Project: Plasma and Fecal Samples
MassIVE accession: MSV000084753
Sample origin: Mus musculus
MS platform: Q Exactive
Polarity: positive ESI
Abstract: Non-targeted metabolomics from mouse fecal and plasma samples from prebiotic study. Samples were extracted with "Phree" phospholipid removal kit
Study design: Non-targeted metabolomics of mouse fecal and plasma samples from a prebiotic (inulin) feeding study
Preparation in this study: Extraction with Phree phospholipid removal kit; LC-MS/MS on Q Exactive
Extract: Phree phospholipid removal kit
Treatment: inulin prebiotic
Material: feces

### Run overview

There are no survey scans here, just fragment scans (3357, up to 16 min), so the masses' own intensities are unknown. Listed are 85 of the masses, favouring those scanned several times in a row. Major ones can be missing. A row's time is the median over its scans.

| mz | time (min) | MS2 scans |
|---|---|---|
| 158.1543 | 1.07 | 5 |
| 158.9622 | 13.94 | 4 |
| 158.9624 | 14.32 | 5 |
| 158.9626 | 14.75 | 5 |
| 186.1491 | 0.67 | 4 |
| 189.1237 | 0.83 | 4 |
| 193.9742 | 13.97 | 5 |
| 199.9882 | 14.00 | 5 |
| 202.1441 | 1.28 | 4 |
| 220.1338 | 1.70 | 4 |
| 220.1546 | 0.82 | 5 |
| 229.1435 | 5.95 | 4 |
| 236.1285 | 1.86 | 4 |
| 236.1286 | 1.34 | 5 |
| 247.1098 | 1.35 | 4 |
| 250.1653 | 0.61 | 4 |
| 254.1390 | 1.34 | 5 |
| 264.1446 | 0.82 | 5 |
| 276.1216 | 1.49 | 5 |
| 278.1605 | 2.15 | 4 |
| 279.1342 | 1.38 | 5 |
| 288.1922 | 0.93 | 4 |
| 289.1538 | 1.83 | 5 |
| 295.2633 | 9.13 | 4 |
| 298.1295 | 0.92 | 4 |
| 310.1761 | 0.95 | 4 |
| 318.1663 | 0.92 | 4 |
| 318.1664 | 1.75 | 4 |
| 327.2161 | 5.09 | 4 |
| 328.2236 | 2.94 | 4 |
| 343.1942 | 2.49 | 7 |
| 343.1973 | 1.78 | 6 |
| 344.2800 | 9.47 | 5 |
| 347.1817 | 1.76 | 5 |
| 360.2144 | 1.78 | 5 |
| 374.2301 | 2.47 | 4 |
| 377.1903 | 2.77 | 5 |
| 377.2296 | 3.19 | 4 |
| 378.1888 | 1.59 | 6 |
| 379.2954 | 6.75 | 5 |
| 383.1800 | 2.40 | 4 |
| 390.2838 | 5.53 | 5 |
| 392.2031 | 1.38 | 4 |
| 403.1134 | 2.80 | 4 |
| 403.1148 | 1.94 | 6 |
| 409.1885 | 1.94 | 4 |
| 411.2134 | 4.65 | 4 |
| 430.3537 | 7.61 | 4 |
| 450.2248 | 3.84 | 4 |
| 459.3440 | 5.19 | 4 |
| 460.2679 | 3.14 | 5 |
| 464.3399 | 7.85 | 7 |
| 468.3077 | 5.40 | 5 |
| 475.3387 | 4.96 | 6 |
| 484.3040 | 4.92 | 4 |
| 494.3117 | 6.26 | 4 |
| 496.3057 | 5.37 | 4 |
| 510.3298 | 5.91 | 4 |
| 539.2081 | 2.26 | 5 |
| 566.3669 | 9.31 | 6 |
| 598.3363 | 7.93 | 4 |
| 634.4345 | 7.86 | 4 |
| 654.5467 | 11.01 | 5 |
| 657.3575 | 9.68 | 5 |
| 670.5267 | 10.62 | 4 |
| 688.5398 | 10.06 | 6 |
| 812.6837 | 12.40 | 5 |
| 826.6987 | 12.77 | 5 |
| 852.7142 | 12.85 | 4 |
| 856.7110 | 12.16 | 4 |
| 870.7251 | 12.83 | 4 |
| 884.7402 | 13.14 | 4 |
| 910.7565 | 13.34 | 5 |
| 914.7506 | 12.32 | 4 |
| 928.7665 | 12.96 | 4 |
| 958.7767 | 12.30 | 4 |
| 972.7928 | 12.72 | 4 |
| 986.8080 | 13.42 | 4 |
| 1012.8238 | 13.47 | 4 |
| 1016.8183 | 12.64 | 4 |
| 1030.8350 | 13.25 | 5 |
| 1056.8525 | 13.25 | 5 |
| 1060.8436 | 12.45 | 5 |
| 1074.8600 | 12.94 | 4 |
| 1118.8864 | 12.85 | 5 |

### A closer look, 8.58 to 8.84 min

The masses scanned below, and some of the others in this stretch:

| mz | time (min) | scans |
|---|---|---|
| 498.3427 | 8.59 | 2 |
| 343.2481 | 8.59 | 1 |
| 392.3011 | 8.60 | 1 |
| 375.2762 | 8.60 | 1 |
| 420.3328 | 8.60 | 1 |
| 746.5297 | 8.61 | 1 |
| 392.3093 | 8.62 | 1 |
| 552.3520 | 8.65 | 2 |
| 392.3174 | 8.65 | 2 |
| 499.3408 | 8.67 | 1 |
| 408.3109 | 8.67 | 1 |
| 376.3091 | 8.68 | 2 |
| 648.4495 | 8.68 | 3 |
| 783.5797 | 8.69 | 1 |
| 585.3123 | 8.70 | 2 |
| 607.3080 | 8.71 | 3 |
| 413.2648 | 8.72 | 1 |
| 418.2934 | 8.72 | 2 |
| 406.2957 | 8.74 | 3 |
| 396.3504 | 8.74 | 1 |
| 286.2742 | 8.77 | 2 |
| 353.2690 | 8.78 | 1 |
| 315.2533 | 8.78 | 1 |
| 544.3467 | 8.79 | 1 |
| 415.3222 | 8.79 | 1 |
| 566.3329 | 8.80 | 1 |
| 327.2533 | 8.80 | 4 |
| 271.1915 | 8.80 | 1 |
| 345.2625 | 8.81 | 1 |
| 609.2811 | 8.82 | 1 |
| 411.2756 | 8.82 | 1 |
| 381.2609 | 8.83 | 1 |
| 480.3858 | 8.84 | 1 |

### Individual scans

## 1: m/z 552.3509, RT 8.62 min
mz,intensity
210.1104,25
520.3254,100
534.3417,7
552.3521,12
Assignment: Ion C28H51NNaO8+, likely [M+Na]+ of C28H51NO8; structure open. (p = 0.94).
Peak assignments:
- 210.1104 C9H17NNaO3+
- 520.3254 C27H47NNaO7+
- 534.3417 C28H49NNaO7+
- 552.3521 precursor

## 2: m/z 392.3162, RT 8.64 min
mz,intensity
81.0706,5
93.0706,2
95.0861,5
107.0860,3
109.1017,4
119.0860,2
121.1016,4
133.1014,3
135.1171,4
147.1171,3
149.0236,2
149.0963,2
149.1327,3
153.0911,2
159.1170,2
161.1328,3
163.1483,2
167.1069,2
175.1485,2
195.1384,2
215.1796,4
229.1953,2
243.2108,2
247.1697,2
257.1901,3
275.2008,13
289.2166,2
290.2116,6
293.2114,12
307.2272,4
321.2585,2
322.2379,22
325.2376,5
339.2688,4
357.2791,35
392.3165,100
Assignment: Best ion formula, uncertain: C24H42NO3+. (p = 0.82).
Peak assignments:
- 81.0706 C6H9+
- 93.0706 C7H9+
- 95.0861 C7H11+
- 107.0860 C8H11+
- 109.1017 C8H13+
- 119.0860 C9H11+
- 121.1016 C9H13+
- 133.1014 C10H13+
- 135.1171 C10H15+
- 147.1171 C11H15+
- 149.0236 C8H5O3+
- 149.0963 C10H13O+
- 149.1327 C11H17+
- 153.0911 C9H13O2+
- 159.1170 C12H15+
- 161.1328 C12H17+
- 163.1483 C12H19+
- 167.1069 C10H15O2+
- 175.1485 C13H19+
- 195.1384 C12H19O2+
- 215.1796 C16H23+
- 229.1953 C17H25+
- 243.2108 C18H27+
- 247.1697 C16H23O2+
- 275.2008 C18H27O2+
- 289.2166 C19H29O2+
- 290.2116 C18H28NO2+
- 293.2114 C18H29O3+
- 307.2272 C19H31O3+
- 321.2585 C24H33+
- 322.2379 C19H32NO3+
- 339.2688 C24H35O+
- 357.2791 C24H37O2+
- 392.3165 precursor

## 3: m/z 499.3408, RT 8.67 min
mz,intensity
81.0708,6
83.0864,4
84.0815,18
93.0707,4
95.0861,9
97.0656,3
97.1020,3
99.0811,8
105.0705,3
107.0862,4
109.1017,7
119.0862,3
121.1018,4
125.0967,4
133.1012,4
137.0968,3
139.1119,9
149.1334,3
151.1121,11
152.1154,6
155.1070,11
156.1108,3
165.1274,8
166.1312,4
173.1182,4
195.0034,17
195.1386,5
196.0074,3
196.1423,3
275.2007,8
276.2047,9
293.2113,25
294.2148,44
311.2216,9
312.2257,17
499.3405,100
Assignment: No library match. Formula: undetermined. Fragments with one fitting formula: 173.1182 C9H17O3+, 151.1121 C10H15O+, 149.1334 C11H17+, 137.0968 C9H13O+, 133.1012 C10H13+, 125.0967 C8H13O+, 121.1018 C9H13+, 119.0862 C9H11+, 109.1017 C8H13+, 107.0862 C8H11+, 105.0705 C8H9+, 99.0811 C6H11O+, 97.1020 C7H13+, 97.0656 C6H9O+, 95.0861 C7H11+, 93.0707 C7H9+, 84.0815 C5H10N+, 83.0864 C6H11+, 81.0708 C6H9+. Commonly read as 84.0815 (lysine or pipecolate immonium), though other structures fit.

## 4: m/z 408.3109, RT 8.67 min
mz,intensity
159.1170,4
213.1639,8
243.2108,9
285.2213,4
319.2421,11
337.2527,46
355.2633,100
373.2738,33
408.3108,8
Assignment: Tentatively 7alpha-hydroxy-3-oxo-5beta-cholan-24-oate, CC(CCC(=O)O)C1CCC2C3C(O)CC4CC(=O)CCC4(C)C3CCC12C or a related isomer (C24H38O4, [M+NH4]+). (p = 0.67).
Peak assignments:
- 159.1170 C12H15+
- 213.1639 C16H21+
- 243.2108 C18H27+
- 319.2421 C24H31+
- 337.2527 C24H33O+
- 355.2633 C24H35O2+
- 373.2738 C24H37O3+
- 408.3108 precursor

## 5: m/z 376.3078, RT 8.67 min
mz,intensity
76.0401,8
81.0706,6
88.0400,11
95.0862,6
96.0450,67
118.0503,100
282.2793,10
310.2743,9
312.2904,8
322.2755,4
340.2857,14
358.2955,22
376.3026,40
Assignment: Ion C20H42NO5+, likely [M+H]+ of C20H41NO5; structure open. (p = 0.98).
Peak assignments:
- 76.0401 C2H6NO2+
- 81.0706 C6H9+
- 88.0400 C3H6NO2+
- 95.0862 C7H11+
- 96.0450 C5H6NO+
- 118.0503 C4H8NO3+
- 282.2793 C18H36NO+
- 310.2743 C19H36NO2+
- 312.2904 C19H38NO2+
- 322.2755 C20H36NO2+
- 340.2857 C20H38NO3+
- 358.2955 C20H40NO4+
- 376.3026 precursor
Ranked candidates for C20H41NO5 [M+H]+:
- CCCCCCCCCCCCCCC(O)C(O)C(CO)NCC(=O)O (in silico), p=0.15
- none of these, p=0.85

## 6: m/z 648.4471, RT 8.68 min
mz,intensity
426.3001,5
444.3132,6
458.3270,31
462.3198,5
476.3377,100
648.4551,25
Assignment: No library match. Tentative formulas, best first: C37H62NO8+ 0.78. If C37H62NO8+: assigned ions: 476.3377 C28H46NO5+, 458.3270 C28H44NO4+, 444.3132 C27H42NO4+, 426.3001 C27H40NO3+.

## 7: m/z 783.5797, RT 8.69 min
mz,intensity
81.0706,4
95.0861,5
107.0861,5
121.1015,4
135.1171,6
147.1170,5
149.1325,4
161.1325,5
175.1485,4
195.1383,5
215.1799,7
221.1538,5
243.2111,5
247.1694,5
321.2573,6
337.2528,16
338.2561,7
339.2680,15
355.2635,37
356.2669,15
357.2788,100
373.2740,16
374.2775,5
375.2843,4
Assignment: Tentatively CC(CCC(=O)O)C1CCC2C3C(O)CC4CC(OC(=O)CCC(C)C5CCC6C7C(O)CC8CC(O)CCC8(C)C7CC(O)C56C)CCC4(C)C3CCC12C or a related isomer (C48H78O8, [M+H]+). (p = 0.51).
Peak assignments:
- 81.0706 C6H9+
- 95.0861 C7H11+
- 107.0861 C8H11+
- 121.1015 C9H13+
- 135.1171 C10H15+
- 147.1170 C11H15+
- 149.1325 C11H17+
- 161.1325 C12H17+
- 175.1485 C13H19+
- 195.1383 C12H19O2+
- 215.1799 C16H23+
- 221.1538 C14H21O2+
- 243.2111 C18H27+
- 247.1694 C16H23O2+
- 321.2573 C24H33+
- 337.2528 C24H33O+
- 339.2680 C24H35O+
- 355.2635 C24H35O2+
- 357.2788 C24H37O2+
- 373.2740 C24H37O3+
Ranked candidates for C48H78O8 [M+H]+:
- CC(CCC(=O)O)C1CCC2C3C(O)CC4CC(OC(=O)CCC(C)C5CCC6C7C(O)CC8CC(O)CCC8(C)C7CC(O)C56C)CCC4(C)C3CCC12C, p=0.21
- CC(CCC(=O)OC1CCC2(C)C(C1)CC(O)C1C2CC(O)C2(C)C(C(C)CCC(=O)O)CCC12)C1CCC2C3CCC4CC(O)CCC4(C)C3CC(O)C12C, p=0.10
- CC(CCC(=O)OC1CCC2(C)C(C1)CC(O)C1C2CC(O)C2(C)C(C(C)CCC(=O)O)CCC12)C1CCC2C3C(O)CC4CC(O)CCC4(C)C3CCC12C, p=0.07
- none of these, p=0.62

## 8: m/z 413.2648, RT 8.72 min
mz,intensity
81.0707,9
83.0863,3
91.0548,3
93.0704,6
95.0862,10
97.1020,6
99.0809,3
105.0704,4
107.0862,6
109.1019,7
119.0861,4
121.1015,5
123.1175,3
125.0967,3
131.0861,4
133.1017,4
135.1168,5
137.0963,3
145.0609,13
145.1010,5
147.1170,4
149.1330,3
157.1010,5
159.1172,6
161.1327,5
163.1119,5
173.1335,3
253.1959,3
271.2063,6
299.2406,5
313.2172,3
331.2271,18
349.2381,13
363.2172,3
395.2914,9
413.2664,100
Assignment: Comes out with scan 4, and the two masses fit one molecule, C24H38O4, as [M+NH4]+ there and [M+Na]+ here. Tentatively 7alpha-hydroxy-3-oxo-5beta-cholan-24-oate, CC(CCC(=O)O)C1CCC2C3C(O)CC4CC(=O)CCC4(C)C3CCC12C or a related isomer (C24H38O4, [M+Na]+). This ion alone may not settle the call. (p = 0.62).
Peak assignments:
- 81.0707 C6H9+
- 83.0863 C6H11+
- 91.0548 C7H7+
- 93.0704 C7H9+
- 95.0862 C7H11+
- 97.1020 C7H13+
- 99.0809 C6H11O+
- 105.0704 C8H9+
- 107.0862 C8H11+
- 109.1019 C8H13+
- 119.0861 C9H11+
- 121.1015 C9H13+
- 123.1175 C9H15+
- 125.0967 C8H13O+
- 131.0861 C10H11+
- 133.1017 C10H13+
- 135.1168 C10H15+
- 137.0963 C9H13O+
- 145.1010 C11H13+
- 147.1170 C11H15+
- 149.1330 C11H17+
- 157.1010 C12H13+
- 159.1172 C12H15+
- 161.1327 C12H17+
- 163.1119 C11H15O+
- 173.1335 C13H17+
- 253.1959 C19H25+
- 271.2063 C19H27O+
- 313.2172 C21H29O2+
- 331.2271 C21H31O3+
- 349.2381 C21H33O4+
- 413.2664 precursor

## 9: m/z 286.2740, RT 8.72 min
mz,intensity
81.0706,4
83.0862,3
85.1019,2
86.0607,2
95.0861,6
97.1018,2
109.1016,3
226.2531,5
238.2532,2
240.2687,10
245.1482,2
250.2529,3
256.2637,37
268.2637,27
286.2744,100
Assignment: The ion is C17H36NO2+. (p = 1.00).
Peak assignments:
- 81.0706 C6H9+
- 83.0862 C6H11+
- 85.1019 C6H13+
- 86.0607 C4H8NO+
- 95.0861 C7H11+
- 97.1018 C7H13+
- 109.1016 C8H13+
- 226.2531 C15H32N+
- 238.2532 C16H32N+
- 240.2687 C16H34N+
- 250.2529 C17H32N+
- 256.2637 C16H34NO+
- 268.2637 C17H34NO+
- 286.2744 precursor

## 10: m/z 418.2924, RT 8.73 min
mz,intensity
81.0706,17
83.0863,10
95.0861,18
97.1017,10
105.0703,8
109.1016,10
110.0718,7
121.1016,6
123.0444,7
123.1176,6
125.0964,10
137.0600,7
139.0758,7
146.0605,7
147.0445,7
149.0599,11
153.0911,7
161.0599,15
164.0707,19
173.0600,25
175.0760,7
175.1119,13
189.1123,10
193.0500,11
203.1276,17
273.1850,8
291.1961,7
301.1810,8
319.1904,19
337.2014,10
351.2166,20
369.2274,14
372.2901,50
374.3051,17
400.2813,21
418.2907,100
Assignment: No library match. Formula: undetermined. Mass differences fit H2O to 400.2813. Fragments with one fitting formula: 125.0964 C8H13O+, 123.1176 C9H15+, 123.0444 C7H7O2+, 121.1016 C9H13+, 109.1016 C8H13+, 105.0703 C8H9+, 97.1017 C7H13+, 95.0861 C7H11+, 83.0863 C6H11+, 81.0706 C6H9+.

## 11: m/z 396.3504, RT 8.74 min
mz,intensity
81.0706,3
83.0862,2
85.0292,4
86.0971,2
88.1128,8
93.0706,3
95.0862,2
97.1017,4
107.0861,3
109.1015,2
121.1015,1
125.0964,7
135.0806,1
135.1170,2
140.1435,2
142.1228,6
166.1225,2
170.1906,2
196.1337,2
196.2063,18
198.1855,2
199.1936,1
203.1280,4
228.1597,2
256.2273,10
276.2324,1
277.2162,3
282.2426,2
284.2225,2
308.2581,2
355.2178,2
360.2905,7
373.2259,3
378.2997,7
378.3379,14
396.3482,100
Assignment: Best ion formula, uncertain: C24H46NO3+. (p = 0.79).
Peak assignments:
- 81.0706 C6H9+
- 83.0862 C6H11+
- 85.0292 C4H5O2+
- 86.0971 C5H12N+
- 88.1128 C5H14N+
- 93.0706 C7H9+
- 95.0862 C7H11+
- 97.1017 C7H13+
- 107.0861 C8H11+
- 109.1015 C8H13+
- 121.1015 C9H13+
- 125.0964 C8H13O+
- 135.0806 C9H11O+
- 135.1170 C10H15+
- 140.1435 C9H18N+
- 142.1228 C8H16NO+
- 166.1225 C10H16NO+
- 170.1906 C11H24N+
- 196.1337 C11H18NO2+
- 196.2063 C13H26N+
- 198.1855 C12H24NO+
- 228.1597 C12H22NO3+
- 256.2273 C15H30NO2+
- 282.2426 C17H32NO2+
- 284.2225 C16H30NO3+
- 308.2581 C19H34NO2+
- 378.3379 C24H44NO2+
- 396.3482 precursor

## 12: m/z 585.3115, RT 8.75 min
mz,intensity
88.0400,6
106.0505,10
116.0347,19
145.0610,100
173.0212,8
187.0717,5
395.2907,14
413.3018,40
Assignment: Best ion formula, uncertain: C25H50N2O11P+. A better scan would help confirm this. (p = 0.71).
Peak assignments:
- 88.0400 C3H6NO2+
- 106.0505 C3H8NO3+
- 116.0347 C4H6NO3+
- 145.0610 C5H9N2O3+
- 173.0212 C3H10O6P+
- 187.0717 C7H11N2O4+
- 395.2907 C22H39N2O4+
Ranked candidates for C25H49N2O11P [M+H]+:
- CC(C)CCCCCCCCCCCC(O)CC(=O)NCC(=O)NC(COP(=O)(O)OCC(O)CO)C(=O)O (in silico), p=0.10
- none of these, p=0.90

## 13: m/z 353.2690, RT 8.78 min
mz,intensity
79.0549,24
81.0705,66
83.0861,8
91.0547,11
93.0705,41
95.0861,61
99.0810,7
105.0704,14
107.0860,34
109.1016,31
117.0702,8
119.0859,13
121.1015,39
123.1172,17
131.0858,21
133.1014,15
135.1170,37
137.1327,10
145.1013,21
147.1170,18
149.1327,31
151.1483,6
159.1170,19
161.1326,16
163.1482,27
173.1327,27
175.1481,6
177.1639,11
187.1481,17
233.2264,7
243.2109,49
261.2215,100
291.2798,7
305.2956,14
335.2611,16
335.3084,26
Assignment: A weak lead: MG 18:3, C21H36O4, [M+H]+. (p = 0.57).
Peak assignments:
- 79.0549 C6H7+
- 81.0705 C6H9+
- 83.0861 C6H11+
- 91.0547 C7H7+
- 93.0705 C7H9+
- 95.0861 C7H11+
- 99.0810 C6H11O+
- 105.0704 C8H9+
- 107.0860 C8H11+
- 109.1016 C8H13+
- 117.0702 C9H9+
- 119.0859 C9H11+
- 121.1015 C9H13+
- 123.1172 C9H15+
- 131.0858 C10H11+
- 133.1014 C10H13+
- 135.1170 C10H15+
- 137.1327 C10H17+
- 145.1013 C11H13+
- 147.1170 C11H15+
- 149.1327 C11H17+
- 151.1483 C11H19+
- 159.1170 C12H15+
- 161.1326 C12H17+
- 163.1482 C12H19+
- 173.1327 C13H17+
- 175.1481 C13H19+
- 177.1639 C13H21+
- 187.1481 C14H19+
- 233.2264 C17H29+
- 243.2109 C18H27+
- 261.2215 C18H29O+

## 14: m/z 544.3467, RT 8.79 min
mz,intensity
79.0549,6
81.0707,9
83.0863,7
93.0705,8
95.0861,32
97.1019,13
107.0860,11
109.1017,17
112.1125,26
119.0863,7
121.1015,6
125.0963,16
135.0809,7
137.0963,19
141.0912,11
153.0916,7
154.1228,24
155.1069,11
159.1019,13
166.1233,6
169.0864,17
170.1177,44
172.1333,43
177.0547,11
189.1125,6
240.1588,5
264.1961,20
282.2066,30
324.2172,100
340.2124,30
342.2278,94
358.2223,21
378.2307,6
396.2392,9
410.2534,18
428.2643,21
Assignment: Ion C28H50NO9+, likely [M+H]+ of C28H49NO9; structure open. (p = 0.82).
Peak assignments:
- 79.0549 C6H7+
- 81.0707 C6H9+
- 83.0863 C6H11+
- 93.0705 C7H9+
- 95.0861 C7H11+
- 97.1019 C7H13+
- 107.0860 C8H11+
- 109.1017 C8H13+
- 112.1125 C7H14N+
- 119.0863 C9H11+
- 121.1015 C9H13+
- 125.0963 C8H13O+
- 135.0809 C9H11O+
- 137.0963 C9H13O+
- 141.0912 C8H13O2+
- 153.0916 C9H13O2+
- 154.1228 C9H16NO+
- 155.1069 C9H15O2+
- 159.1019 C8H15O3+
- 166.1233 C10H16NO+
- 169.0864 C9H13O3+
- 170.1177 C9H16NO2+
- 172.1333 C9H18NO2+
- 177.0547 C10H9O3+
- 189.1125 C9H17O4+
- 264.1961 C16H26NO2+
- 282.2066 C16H28NO3+
- 324.2172 C18H30NO4+
- 340.2124 C18H30NO5+
- 342.2278 C18H32NO5+
- 358.2223 C18H32NO6+
- 396.2392 C21H34NO6+
- 410.2534 C22H36NO6+
- 428.2643 C22H38NO7+

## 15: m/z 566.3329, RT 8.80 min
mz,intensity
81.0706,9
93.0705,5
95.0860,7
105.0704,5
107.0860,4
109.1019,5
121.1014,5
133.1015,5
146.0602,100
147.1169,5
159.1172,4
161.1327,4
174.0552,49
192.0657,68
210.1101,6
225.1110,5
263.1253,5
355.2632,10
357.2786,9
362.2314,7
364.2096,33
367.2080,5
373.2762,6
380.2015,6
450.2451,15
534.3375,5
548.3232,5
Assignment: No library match. Formula: undetermined. Fragments with one fitting formula: 109.1019 C8H13+, 105.0704 C8H9+, 95.0860 C7H11+, 93.0705 C7H9+, 81.0706 C6H9+.

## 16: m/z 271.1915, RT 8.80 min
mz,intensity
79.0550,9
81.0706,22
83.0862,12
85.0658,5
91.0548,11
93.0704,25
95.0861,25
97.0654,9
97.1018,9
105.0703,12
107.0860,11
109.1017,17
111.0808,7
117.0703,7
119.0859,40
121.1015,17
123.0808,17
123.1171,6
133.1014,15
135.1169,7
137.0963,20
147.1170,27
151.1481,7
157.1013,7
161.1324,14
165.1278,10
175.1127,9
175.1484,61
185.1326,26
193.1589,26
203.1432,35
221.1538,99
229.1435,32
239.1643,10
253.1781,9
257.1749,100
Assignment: A weak lead: FA 14:2;O2 methyl ester, C15H26O4, [M+H]+. (p = 0.54).
Peak assignments:
- 79.0550 C6H7+
- 81.0706 C6H9+
- 83.0862 C6H11+
- 85.0658 C5H9O+
- 91.0548 C7H7+
- 93.0704 C7H9+
- 95.0861 C7H11+
- 97.0654 C6H9O+
- 97.1018 C7H13+
- 105.0703 C8H9+
- 107.0860 C8H11+
- 109.1017 C8H13+
- 111.0808 C7H11O+
- 117.0703 C9H9+
- 119.0859 C9H11+
- 121.1015 C9H13+
- 123.0808 C8H11O+
- 123.1171 C9H15+
- 133.1014 C10H13+
- 135.1169 C10H15+
- 137.0963 C9H13O+
- 147.1170 C11H15+
- 151.1481 C11H19+
- 157.1013 C12H13+
- 161.1324 C12H17+
- 165.1278 C11H17O+
- 175.1127 C12H15O+
- 175.1484 C13H19+
- 185.1326 C14H17+
- 193.1589 C13H21O+
- 203.1432 C14H19O+
- 221.1538 C14H21O2+
- 229.1435 C12H21O4+
- 239.1643 C14H23O3+
- 257.1749 C14H25O4+

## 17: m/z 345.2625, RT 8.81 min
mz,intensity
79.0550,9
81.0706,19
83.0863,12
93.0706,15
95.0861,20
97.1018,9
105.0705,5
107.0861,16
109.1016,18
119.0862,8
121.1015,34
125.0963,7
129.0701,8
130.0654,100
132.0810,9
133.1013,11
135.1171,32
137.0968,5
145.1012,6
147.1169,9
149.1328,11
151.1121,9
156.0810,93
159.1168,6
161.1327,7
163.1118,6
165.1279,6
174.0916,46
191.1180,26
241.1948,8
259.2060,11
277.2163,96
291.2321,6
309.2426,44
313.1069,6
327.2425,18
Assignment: Best ion formula, uncertain: C19H37O5+. (p = 0.74).
Peak assignments:
- 79.0550 C6H7+
- 81.0706 C6H9+
- 83.0863 C6H11+
- 93.0706 C7H9+
- 95.0861 C7H11+
- 97.1018 C7H13+
- 105.0705 C8H9+
- 107.0861 C8H11+
- 109.1016 C8H13+
- 119.0862 C9H11+
- 121.1015 C9H13+
- 125.0963 C8H13O+
- 129.0701 C10H9+
- 133.1013 C10H13+
- 135.1171 C10H15+
- 137.0968 C9H13O+
- 145.1012 C11H13+
- 147.1169 C11H15+
- 149.1328 C11H17+
- 151.1121 C10H15O+
- 159.1168 C12H15+
- 161.1327 C12H17+
- 163.1118 C11H15O+
- 165.1279 C11H17O+
- 241.1948 C18H25+
- 259.2060 C18H27O+
- 277.2163 C18H29O2+
- 291.2321 C19H31O2+
- 309.2426 C19H33O3+

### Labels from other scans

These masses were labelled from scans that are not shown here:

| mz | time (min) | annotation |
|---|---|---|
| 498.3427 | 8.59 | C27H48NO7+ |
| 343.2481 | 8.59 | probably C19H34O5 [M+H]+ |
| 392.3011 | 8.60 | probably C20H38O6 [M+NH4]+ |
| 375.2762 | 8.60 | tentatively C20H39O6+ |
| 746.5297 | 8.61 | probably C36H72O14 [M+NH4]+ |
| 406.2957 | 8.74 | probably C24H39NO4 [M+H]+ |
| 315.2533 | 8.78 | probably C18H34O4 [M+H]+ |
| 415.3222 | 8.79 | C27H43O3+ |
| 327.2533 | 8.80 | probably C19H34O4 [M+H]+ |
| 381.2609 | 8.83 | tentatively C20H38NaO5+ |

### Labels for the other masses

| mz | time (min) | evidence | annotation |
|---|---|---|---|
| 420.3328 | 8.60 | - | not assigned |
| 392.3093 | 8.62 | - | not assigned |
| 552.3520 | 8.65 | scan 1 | probably C28H51NO8 [M+Na]+ |
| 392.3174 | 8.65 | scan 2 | tentatively C24H42NO3+ |
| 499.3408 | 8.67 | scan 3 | not assigned |
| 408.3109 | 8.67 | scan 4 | tentatively 7alpha-hydroxy-3-oxo-5beta-cholan-24-oate or an isomer, C24H38O4 [M+NH4]+ |
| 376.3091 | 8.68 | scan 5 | probably C20H41NO5 [M+H]+ |
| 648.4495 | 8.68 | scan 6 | not assigned |
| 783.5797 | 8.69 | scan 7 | tentatively CC(CCC(=O)O)C1CCC2C3C(O)CC4CC(OC(=O)CCC(C)C5CCC6C7C(O)CC8CC(O)CCC8(C)C7CC(O)C56C)CCC4(C)C3CCC12C or an isomer, C48H78O8 [M+H]+ |
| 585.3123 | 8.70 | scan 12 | tentatively C25H50N2O11P+ |
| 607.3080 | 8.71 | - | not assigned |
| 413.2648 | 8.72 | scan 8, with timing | probably [M+Na]+ of the molecule that gives 408.3109 (tentatively 7alpha-hydroxy-3-oxo-5beta-cholan-24-oate or an isomer) |
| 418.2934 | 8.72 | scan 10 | not assigned |
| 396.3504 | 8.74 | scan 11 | tentatively C24H46NO3+ |
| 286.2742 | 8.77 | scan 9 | C17H36NO2+ |
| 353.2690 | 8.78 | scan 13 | tentatively MG 18:3, C21H36O4 [M+H]+ |
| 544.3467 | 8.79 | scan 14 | probably C28H49NO9 [M+H]+ |
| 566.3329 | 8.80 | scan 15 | not assigned |
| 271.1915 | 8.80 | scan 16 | tentatively FA 14:2;O2 methyl ester, C15H26O4 [M+H]+ |
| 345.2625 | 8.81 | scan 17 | tentatively C19H37O5+ |
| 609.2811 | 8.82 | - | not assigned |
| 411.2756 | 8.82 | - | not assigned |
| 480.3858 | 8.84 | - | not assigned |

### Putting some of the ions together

- At 8.67 min, 2 masses probably come from one molecule, tentatively 7alpha-hydroxy-3-oxo-5beta-cholan-24-oate or an isomer (C24H38O4): 408.3109 [M+NH4]+ and 413.2648 [M+Na]+.